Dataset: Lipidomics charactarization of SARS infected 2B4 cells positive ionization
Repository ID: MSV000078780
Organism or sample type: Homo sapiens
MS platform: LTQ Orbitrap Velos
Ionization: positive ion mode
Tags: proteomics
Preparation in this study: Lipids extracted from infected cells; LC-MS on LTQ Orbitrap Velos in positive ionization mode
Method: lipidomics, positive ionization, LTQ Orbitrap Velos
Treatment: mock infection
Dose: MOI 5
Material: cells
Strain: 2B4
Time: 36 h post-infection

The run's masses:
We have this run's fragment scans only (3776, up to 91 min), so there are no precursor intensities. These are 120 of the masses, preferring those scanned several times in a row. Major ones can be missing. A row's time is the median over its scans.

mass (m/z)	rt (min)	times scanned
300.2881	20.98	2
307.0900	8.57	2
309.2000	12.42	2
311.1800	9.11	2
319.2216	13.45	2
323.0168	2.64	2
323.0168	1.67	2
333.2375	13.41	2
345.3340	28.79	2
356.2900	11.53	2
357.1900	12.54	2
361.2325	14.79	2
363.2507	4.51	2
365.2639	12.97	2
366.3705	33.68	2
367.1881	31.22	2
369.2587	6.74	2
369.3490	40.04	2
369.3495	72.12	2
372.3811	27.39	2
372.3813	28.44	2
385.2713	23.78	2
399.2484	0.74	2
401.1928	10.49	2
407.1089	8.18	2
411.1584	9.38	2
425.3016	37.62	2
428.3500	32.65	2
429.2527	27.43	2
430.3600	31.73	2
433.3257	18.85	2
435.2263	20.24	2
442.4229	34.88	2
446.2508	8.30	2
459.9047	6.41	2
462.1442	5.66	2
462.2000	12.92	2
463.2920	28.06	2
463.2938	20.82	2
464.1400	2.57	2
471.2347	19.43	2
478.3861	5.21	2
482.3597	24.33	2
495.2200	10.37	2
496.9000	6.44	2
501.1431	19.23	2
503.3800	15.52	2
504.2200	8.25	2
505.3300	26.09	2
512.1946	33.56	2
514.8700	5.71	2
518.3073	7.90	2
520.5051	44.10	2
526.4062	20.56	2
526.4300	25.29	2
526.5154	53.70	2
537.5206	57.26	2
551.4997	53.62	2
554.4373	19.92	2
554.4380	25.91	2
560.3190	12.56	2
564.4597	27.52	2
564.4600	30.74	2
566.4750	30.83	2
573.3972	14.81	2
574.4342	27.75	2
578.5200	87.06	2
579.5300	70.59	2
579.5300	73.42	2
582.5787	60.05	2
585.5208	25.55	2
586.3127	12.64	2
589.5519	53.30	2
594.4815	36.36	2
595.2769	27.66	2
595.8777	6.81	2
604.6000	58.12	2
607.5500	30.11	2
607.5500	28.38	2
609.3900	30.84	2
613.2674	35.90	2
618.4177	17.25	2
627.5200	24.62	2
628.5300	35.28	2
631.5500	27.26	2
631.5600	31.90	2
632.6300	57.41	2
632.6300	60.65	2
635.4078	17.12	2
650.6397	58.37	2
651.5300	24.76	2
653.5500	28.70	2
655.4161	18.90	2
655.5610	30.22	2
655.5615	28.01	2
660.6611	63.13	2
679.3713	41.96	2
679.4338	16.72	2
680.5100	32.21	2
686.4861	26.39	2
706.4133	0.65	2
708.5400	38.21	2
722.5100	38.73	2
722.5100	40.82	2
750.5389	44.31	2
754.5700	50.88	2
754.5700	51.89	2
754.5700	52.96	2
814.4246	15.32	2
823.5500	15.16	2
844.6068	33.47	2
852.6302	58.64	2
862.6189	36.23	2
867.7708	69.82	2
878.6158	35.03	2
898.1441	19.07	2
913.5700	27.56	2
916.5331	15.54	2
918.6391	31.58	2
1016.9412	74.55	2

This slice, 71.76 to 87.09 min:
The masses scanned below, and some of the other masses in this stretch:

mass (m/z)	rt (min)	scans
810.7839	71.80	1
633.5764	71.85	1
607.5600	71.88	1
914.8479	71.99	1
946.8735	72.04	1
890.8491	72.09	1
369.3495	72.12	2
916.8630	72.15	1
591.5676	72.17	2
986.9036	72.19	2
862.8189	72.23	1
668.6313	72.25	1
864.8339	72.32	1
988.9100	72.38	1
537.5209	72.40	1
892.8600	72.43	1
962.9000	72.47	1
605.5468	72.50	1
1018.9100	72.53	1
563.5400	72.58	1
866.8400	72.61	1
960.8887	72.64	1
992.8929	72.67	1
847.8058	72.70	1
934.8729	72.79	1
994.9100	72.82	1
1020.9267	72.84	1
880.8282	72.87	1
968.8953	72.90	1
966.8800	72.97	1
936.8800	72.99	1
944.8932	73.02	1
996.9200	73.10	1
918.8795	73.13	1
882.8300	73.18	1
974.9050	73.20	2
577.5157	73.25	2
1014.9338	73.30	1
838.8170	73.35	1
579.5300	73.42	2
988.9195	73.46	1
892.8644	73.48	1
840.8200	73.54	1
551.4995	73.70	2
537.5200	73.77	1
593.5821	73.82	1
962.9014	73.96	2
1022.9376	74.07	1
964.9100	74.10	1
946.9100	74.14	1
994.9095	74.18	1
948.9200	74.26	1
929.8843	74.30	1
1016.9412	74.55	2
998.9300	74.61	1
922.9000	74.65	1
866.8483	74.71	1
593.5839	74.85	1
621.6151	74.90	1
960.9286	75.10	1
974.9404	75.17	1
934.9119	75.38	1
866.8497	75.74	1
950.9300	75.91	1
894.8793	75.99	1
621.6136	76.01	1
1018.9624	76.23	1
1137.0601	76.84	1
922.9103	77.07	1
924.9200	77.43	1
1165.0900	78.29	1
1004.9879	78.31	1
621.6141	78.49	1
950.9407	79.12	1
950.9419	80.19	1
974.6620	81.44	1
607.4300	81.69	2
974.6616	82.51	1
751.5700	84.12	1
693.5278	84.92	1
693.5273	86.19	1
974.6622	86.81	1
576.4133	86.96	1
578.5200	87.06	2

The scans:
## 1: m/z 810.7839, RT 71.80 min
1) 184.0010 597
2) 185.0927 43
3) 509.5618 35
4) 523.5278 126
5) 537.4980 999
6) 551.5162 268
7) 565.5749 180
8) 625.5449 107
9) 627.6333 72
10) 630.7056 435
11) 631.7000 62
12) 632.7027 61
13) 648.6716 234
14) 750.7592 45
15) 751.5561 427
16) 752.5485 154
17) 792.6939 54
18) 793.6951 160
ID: Tentative composition C51H104NO5+. A better scan would help confirm this. Some main peaks are unassigned, so the spectrum may be mixed.

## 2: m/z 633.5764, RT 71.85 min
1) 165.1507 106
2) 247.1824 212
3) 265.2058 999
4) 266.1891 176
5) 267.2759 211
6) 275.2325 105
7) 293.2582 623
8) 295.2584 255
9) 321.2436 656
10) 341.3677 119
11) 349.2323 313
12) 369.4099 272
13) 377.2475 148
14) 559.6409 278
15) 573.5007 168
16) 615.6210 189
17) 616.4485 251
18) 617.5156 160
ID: Tentative composition C41H77O4+. A better scan would help confirm this.

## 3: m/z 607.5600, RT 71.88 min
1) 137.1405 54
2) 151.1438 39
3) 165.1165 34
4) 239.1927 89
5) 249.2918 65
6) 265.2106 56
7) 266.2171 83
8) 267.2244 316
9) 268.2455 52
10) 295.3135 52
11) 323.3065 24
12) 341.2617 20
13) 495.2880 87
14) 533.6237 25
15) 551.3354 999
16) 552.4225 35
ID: Tentative composition C39H75O4+. A better scan would help confirm this.

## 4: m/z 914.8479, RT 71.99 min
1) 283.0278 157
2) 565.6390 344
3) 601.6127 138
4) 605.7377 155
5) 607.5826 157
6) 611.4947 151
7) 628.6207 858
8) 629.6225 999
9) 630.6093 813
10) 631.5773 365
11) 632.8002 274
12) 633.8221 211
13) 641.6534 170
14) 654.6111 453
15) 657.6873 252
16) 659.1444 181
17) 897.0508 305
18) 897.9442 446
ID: Peaks explained: 657.6873 C46H89O+, 628.6207 C39H82NO4+. Tentative composition C59H112NO5+.

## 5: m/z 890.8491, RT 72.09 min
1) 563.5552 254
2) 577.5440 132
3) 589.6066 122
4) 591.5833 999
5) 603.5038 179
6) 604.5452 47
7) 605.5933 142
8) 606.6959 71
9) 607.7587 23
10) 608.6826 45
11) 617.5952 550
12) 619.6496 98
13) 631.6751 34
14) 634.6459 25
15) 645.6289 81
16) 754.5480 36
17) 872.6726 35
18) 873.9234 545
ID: Tentative composition C57H112NO5+. A better scan would help confirm this.

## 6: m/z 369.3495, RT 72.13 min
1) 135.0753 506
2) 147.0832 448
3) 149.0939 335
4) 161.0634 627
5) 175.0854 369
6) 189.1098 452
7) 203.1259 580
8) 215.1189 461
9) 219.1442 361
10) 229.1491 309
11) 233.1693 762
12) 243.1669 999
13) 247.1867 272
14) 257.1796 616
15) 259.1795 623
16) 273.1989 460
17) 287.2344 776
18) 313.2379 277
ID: Ion formula C27H45+; adduct and structure open. A better scan would help confirm this. Some main peaks are unassigned, so the spectrum may be mixed.

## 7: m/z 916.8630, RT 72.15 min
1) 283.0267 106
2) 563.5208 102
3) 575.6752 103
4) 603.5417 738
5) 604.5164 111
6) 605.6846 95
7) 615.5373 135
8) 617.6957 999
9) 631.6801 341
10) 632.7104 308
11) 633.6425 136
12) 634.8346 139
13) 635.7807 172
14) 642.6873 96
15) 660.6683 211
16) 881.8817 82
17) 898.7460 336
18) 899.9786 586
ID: Tentative composition C59H114NO5+.

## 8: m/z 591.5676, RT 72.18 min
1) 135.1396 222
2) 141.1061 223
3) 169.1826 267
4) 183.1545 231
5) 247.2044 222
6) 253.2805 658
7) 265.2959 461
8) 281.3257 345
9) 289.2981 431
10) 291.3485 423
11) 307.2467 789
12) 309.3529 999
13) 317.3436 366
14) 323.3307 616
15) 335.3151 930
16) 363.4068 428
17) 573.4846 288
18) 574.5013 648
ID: Tentative composition C39H75O3+. Some main peaks are unassigned, so the spectrum may be mixed.

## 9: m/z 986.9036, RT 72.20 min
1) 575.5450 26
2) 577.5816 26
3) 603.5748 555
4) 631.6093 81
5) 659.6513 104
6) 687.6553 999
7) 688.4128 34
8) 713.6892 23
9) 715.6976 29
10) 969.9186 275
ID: Ion formula C63H120NO6+; adduct and structure open. A better scan would help confirm this.

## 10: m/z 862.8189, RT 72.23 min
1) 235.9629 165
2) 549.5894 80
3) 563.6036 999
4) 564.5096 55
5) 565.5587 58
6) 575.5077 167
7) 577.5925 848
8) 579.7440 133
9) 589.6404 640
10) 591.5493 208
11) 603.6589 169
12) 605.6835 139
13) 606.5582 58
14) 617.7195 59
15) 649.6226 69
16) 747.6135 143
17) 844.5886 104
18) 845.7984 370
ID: Tentative composition C55H108NO5+. A better scan would help confirm this.

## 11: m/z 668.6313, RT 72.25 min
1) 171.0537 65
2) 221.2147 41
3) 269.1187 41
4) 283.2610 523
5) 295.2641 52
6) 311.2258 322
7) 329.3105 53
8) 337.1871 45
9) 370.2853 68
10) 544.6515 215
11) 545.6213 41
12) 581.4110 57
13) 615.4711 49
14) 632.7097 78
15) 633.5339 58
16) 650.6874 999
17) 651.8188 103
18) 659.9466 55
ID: Tentative composition C45H82NO2+. A better scan would help confirm this. Some main peaks are unassigned, so the spectrum may be mixed.

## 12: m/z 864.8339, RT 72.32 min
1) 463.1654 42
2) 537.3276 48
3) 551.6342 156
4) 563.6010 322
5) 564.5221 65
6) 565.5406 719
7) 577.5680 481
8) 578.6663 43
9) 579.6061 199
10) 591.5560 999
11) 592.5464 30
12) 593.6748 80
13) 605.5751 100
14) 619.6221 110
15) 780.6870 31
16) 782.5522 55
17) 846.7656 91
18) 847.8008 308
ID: Tentative composition C55H110NO5+. (p = 0.55)

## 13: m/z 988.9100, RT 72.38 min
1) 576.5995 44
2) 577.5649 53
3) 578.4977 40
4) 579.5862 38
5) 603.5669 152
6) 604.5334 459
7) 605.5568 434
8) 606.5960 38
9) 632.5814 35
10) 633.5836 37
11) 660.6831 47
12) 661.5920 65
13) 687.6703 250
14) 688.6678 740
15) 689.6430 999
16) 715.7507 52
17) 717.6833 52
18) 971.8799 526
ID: Tentative composition C63H120NO6+. The selected precursor is its M+2 isotope peak. (p = 0.87)

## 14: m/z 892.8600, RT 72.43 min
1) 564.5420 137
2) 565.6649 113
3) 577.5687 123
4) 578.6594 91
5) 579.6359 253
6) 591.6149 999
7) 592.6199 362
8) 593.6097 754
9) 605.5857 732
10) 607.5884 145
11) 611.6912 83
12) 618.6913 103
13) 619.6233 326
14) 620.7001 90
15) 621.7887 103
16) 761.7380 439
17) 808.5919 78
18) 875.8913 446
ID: Tentative composition C57H114NO5+. A better scan would help confirm this.

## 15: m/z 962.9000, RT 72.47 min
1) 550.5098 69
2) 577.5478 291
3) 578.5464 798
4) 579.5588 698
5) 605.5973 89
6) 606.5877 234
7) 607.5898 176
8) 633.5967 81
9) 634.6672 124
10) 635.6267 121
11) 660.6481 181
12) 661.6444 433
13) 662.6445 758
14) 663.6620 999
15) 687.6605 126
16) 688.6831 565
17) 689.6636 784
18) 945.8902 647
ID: Tentative composition C61H118NO6+. The selected precursor is its M+2 isotope peak.

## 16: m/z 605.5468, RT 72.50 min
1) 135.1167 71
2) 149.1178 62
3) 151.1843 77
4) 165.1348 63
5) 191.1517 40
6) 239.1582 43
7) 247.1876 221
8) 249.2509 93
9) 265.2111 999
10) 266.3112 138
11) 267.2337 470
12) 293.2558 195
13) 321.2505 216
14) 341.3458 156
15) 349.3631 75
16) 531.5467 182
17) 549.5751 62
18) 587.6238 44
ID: Losses from the precursor: C2H2O3 to 531.5467. Assigned ions: 531.5467 C37H71O+, 135.1167 C10H15+. Tentative composition C39H73O4+.

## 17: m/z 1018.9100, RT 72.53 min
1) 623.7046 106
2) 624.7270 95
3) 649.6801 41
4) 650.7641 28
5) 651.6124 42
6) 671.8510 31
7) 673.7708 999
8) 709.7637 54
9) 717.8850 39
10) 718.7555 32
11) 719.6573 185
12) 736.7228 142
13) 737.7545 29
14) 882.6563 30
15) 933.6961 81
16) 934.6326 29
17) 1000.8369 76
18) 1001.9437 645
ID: Tentative composition C67H120NO5+. This ion alone may not settle the call.

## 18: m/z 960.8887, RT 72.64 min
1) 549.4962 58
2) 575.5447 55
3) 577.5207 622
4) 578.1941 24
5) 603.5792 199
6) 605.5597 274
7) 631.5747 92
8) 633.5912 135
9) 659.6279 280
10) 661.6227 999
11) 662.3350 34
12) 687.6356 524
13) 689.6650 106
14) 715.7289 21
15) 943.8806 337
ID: Tentative composition C61H118NO6+.

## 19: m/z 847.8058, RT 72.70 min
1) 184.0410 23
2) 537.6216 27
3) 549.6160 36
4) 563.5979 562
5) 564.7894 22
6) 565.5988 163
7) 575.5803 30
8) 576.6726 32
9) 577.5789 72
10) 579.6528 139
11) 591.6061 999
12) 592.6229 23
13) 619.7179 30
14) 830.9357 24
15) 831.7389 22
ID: Tentative composition C55H107O5+.

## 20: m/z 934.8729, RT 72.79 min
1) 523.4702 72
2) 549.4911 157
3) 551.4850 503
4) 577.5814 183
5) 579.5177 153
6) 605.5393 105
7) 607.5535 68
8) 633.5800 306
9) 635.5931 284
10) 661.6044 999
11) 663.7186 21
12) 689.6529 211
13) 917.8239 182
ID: Assigned product ions: 635.5931 C41H79O4+, 633.5800 C41H77O4+, 523.4702 C33H63O4+. Ion formula C59H116NO6+; adduct and structure open.

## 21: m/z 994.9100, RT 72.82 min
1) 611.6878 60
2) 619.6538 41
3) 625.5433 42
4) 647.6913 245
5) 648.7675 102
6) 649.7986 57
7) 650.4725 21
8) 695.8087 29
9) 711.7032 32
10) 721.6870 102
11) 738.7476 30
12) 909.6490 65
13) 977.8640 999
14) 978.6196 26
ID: Tentative composition C65H120NO5+. This ion alone may not settle the call. Some main peaks are unassigned, so the spectrum may be mixed.

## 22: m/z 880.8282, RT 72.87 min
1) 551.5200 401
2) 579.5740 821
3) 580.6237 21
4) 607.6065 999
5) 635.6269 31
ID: Ion formula C55H110NO6+; adduct and structure open. A better scan would help confirm this.

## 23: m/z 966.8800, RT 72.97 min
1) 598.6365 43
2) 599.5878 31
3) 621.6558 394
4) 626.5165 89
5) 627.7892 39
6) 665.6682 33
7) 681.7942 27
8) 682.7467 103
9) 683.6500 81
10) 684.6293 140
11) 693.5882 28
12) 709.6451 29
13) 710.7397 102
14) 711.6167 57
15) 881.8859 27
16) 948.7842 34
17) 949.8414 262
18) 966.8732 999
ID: Tentative composition C61H117NNaO5+. This ion alone may not settle the call.

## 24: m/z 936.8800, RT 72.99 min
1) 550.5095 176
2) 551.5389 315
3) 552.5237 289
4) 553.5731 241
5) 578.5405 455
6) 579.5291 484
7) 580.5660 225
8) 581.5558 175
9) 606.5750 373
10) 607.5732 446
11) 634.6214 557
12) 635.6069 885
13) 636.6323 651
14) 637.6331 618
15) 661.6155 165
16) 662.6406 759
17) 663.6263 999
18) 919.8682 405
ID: Tentative composition C59H116NO6+. The selected precursor is its M+2 isotope peak.

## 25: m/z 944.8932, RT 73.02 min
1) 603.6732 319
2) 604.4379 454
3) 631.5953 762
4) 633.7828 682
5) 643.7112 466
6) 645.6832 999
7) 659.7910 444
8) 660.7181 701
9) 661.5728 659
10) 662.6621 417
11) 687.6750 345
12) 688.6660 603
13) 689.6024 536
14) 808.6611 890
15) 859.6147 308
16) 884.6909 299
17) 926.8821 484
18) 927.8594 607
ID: Losses from the precursor: H2O to 926.8821. Assigned ions: 926.8821 C61H116NO4+, 689.6024 C44H81O5+, 661.5728 C42H77O5+. Tentative composition C61H118NO5+.

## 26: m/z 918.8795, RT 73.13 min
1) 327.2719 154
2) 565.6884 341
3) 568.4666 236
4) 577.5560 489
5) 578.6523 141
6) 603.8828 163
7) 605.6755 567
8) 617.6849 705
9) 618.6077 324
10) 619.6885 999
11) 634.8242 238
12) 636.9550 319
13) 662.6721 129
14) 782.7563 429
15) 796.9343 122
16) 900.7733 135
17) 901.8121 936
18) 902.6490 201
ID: Tentative composition C59H116NO5+.

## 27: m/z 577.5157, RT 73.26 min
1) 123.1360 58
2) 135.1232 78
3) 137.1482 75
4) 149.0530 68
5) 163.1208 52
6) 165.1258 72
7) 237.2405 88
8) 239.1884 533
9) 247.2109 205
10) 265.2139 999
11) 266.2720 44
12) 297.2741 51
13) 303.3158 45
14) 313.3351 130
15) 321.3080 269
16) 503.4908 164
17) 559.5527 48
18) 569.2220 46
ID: Fragment formulas: 265.2139 C17H29O2+, 165.1258 C11H17O+. Tentative composition C37H69O4+.

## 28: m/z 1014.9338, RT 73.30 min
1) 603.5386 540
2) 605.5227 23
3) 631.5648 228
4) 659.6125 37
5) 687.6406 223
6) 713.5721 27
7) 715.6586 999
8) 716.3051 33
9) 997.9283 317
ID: Assigned product ions: 715.6586 C47H87O4+, 631.5648 C41H75O4+. Ion formula C65H124NO6+; adduct and structure open. (p = 0.99)

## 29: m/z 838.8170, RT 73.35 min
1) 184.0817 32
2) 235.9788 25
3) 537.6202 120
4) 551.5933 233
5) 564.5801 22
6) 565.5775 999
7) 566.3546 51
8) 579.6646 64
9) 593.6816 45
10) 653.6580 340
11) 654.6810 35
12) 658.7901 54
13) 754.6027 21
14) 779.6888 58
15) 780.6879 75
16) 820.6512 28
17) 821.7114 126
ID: Tentative composition C53H108NO5+. A better scan would help confirm this. (p = 0.73)

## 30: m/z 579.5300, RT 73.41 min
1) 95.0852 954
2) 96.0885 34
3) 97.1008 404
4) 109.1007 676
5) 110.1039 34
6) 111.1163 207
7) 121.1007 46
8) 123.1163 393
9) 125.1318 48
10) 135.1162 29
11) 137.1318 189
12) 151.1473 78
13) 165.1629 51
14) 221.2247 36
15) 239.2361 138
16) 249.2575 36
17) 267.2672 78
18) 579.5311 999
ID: Peaks explained: 109.1007 C8H13+, 95.0852 C7H11+. Tentative composition C37H71O4+.

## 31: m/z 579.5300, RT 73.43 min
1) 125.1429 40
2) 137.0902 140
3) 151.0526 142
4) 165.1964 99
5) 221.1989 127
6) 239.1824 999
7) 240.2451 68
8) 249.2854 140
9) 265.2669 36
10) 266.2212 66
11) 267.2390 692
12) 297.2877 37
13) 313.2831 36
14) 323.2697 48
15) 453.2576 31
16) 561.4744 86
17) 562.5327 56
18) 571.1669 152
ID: Ion formula C37H71O4+; adduct and structure open. A better scan would help confirm this.

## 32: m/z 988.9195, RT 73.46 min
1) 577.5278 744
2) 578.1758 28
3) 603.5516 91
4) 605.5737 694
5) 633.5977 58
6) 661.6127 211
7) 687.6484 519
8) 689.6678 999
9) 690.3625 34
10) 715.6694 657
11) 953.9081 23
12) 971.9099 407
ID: Tentative composition C63H122NO6+. A better scan would help confirm this.

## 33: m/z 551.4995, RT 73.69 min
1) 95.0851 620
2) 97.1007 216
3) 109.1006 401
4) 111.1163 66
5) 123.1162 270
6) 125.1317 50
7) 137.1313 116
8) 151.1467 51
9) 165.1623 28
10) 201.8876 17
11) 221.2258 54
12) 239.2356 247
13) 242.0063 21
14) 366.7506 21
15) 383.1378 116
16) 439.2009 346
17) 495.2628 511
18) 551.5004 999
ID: Tentative composition C35H67O4+. (p = 0.87) Class: Glycerolipids. A better scan would help confirm this.

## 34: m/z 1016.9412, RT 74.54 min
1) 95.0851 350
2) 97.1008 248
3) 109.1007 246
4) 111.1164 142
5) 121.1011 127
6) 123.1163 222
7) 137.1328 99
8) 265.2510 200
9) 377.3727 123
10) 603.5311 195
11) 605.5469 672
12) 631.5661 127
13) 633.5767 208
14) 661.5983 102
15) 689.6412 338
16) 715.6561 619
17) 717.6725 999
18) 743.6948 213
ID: Tentative composition C65H124NO6+. The selected precursor is its M+2 isotope peak. (p = 0.61)

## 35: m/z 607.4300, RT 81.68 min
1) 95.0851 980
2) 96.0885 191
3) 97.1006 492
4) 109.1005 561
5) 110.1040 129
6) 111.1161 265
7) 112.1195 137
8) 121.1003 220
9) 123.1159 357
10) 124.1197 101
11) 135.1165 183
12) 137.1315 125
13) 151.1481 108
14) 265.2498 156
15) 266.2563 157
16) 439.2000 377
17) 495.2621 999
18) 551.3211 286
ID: Fragments with one fitting formula: 123.1159 C9H15+, 111.1161 C8H15+, 109.1005 C8H13+, 97.1006 C7H13+, 95.0851 C7H11+.

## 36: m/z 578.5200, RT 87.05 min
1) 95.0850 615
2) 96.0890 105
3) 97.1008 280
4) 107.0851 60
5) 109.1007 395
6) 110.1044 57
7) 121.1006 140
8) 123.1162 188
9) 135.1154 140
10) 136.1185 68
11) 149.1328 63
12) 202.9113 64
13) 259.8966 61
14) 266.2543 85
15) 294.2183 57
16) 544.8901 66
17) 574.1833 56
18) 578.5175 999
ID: Fragments with one fitting formula: 123.1162 C9H15+, 121.1006 C9H13+, 109.1007 C8H13+, 97.1008 C7H13+, 95.0850 C7H11+.

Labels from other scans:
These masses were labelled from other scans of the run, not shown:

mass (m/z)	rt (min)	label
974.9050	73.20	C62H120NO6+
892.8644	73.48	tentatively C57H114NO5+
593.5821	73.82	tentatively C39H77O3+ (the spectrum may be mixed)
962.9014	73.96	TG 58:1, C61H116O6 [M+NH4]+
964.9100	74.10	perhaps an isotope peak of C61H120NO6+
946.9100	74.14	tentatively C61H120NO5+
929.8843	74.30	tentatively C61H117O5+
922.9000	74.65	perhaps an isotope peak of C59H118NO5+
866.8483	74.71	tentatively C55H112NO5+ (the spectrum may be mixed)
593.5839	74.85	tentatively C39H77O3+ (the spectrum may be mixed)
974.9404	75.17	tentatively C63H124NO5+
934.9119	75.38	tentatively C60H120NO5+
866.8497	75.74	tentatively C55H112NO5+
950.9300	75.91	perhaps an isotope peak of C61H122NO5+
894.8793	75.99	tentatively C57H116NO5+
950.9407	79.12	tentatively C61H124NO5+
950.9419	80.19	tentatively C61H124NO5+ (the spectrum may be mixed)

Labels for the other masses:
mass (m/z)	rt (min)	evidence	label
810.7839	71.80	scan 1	tentatively C51H104NO5+ (the spectrum may be mixed)
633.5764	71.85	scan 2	tentatively C41H77O4+
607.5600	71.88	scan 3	tentatively C39H75O4+
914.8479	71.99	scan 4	tentatively C59H112NO5+
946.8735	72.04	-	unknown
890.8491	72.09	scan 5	tentatively C57H112NO5+
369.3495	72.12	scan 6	probably C27H45+ (the spectrum may be mixed)
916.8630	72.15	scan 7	tentatively C59H114NO5+
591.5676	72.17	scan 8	tentatively C39H75O3+ (the spectrum may be mixed)
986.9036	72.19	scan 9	probably C63H120NO6+
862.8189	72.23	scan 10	tentatively C55H108NO5+
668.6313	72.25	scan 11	tentatively C45H82NO2+ (the spectrum may be mixed)
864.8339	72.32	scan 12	tentatively C55H110NO5+
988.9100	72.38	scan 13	perhaps an isotope peak of C63H120NO6+
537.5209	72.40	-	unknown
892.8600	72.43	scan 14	tentatively C57H114NO5+
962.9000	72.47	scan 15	perhaps an isotope peak of C61H118NO6+
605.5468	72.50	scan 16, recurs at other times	tentatively C39H73O4+ (perhaps background, or a peak's tail)
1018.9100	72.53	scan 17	tentatively C67H120NO5+
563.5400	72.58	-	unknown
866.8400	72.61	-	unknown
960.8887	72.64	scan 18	tentatively C61H118NO6+
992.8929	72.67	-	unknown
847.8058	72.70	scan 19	tentatively C55H107O5+
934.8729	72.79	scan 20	probably C59H116NO6+
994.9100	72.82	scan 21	tentatively C65H120NO5+ (the spectrum may be mixed)
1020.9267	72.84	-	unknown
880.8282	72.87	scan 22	probably C55H110NO6+
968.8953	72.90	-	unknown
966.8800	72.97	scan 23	tentatively C61H117NNaO5+
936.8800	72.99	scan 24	perhaps an isotope peak of C59H116NO6+
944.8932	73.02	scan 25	tentatively C61H118NO5+
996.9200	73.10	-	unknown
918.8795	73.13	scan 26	tentatively C59H116NO5+
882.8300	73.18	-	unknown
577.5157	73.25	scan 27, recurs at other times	tentatively C37H69O4+ (perhaps background, or a peak's tail)
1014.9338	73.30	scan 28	C65H124NO6+
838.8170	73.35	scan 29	tentatively C53H108NO5+
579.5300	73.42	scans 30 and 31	tentatively C37H71O4+
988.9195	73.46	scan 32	tentatively C63H122NO6+
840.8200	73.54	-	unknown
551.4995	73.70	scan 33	tentatively C35H67O4+
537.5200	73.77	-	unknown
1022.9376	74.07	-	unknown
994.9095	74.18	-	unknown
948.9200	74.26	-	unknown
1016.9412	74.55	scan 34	perhaps an isotope peak of C65H124NO6+
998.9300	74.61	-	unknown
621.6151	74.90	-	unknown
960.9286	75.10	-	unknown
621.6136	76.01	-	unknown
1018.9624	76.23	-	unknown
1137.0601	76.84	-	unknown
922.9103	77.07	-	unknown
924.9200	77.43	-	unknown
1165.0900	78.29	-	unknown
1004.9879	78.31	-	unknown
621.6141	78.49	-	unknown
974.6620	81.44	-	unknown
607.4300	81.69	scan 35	unknown
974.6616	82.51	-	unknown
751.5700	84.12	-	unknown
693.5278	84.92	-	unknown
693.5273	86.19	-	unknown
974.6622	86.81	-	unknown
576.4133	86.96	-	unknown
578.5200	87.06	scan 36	unknown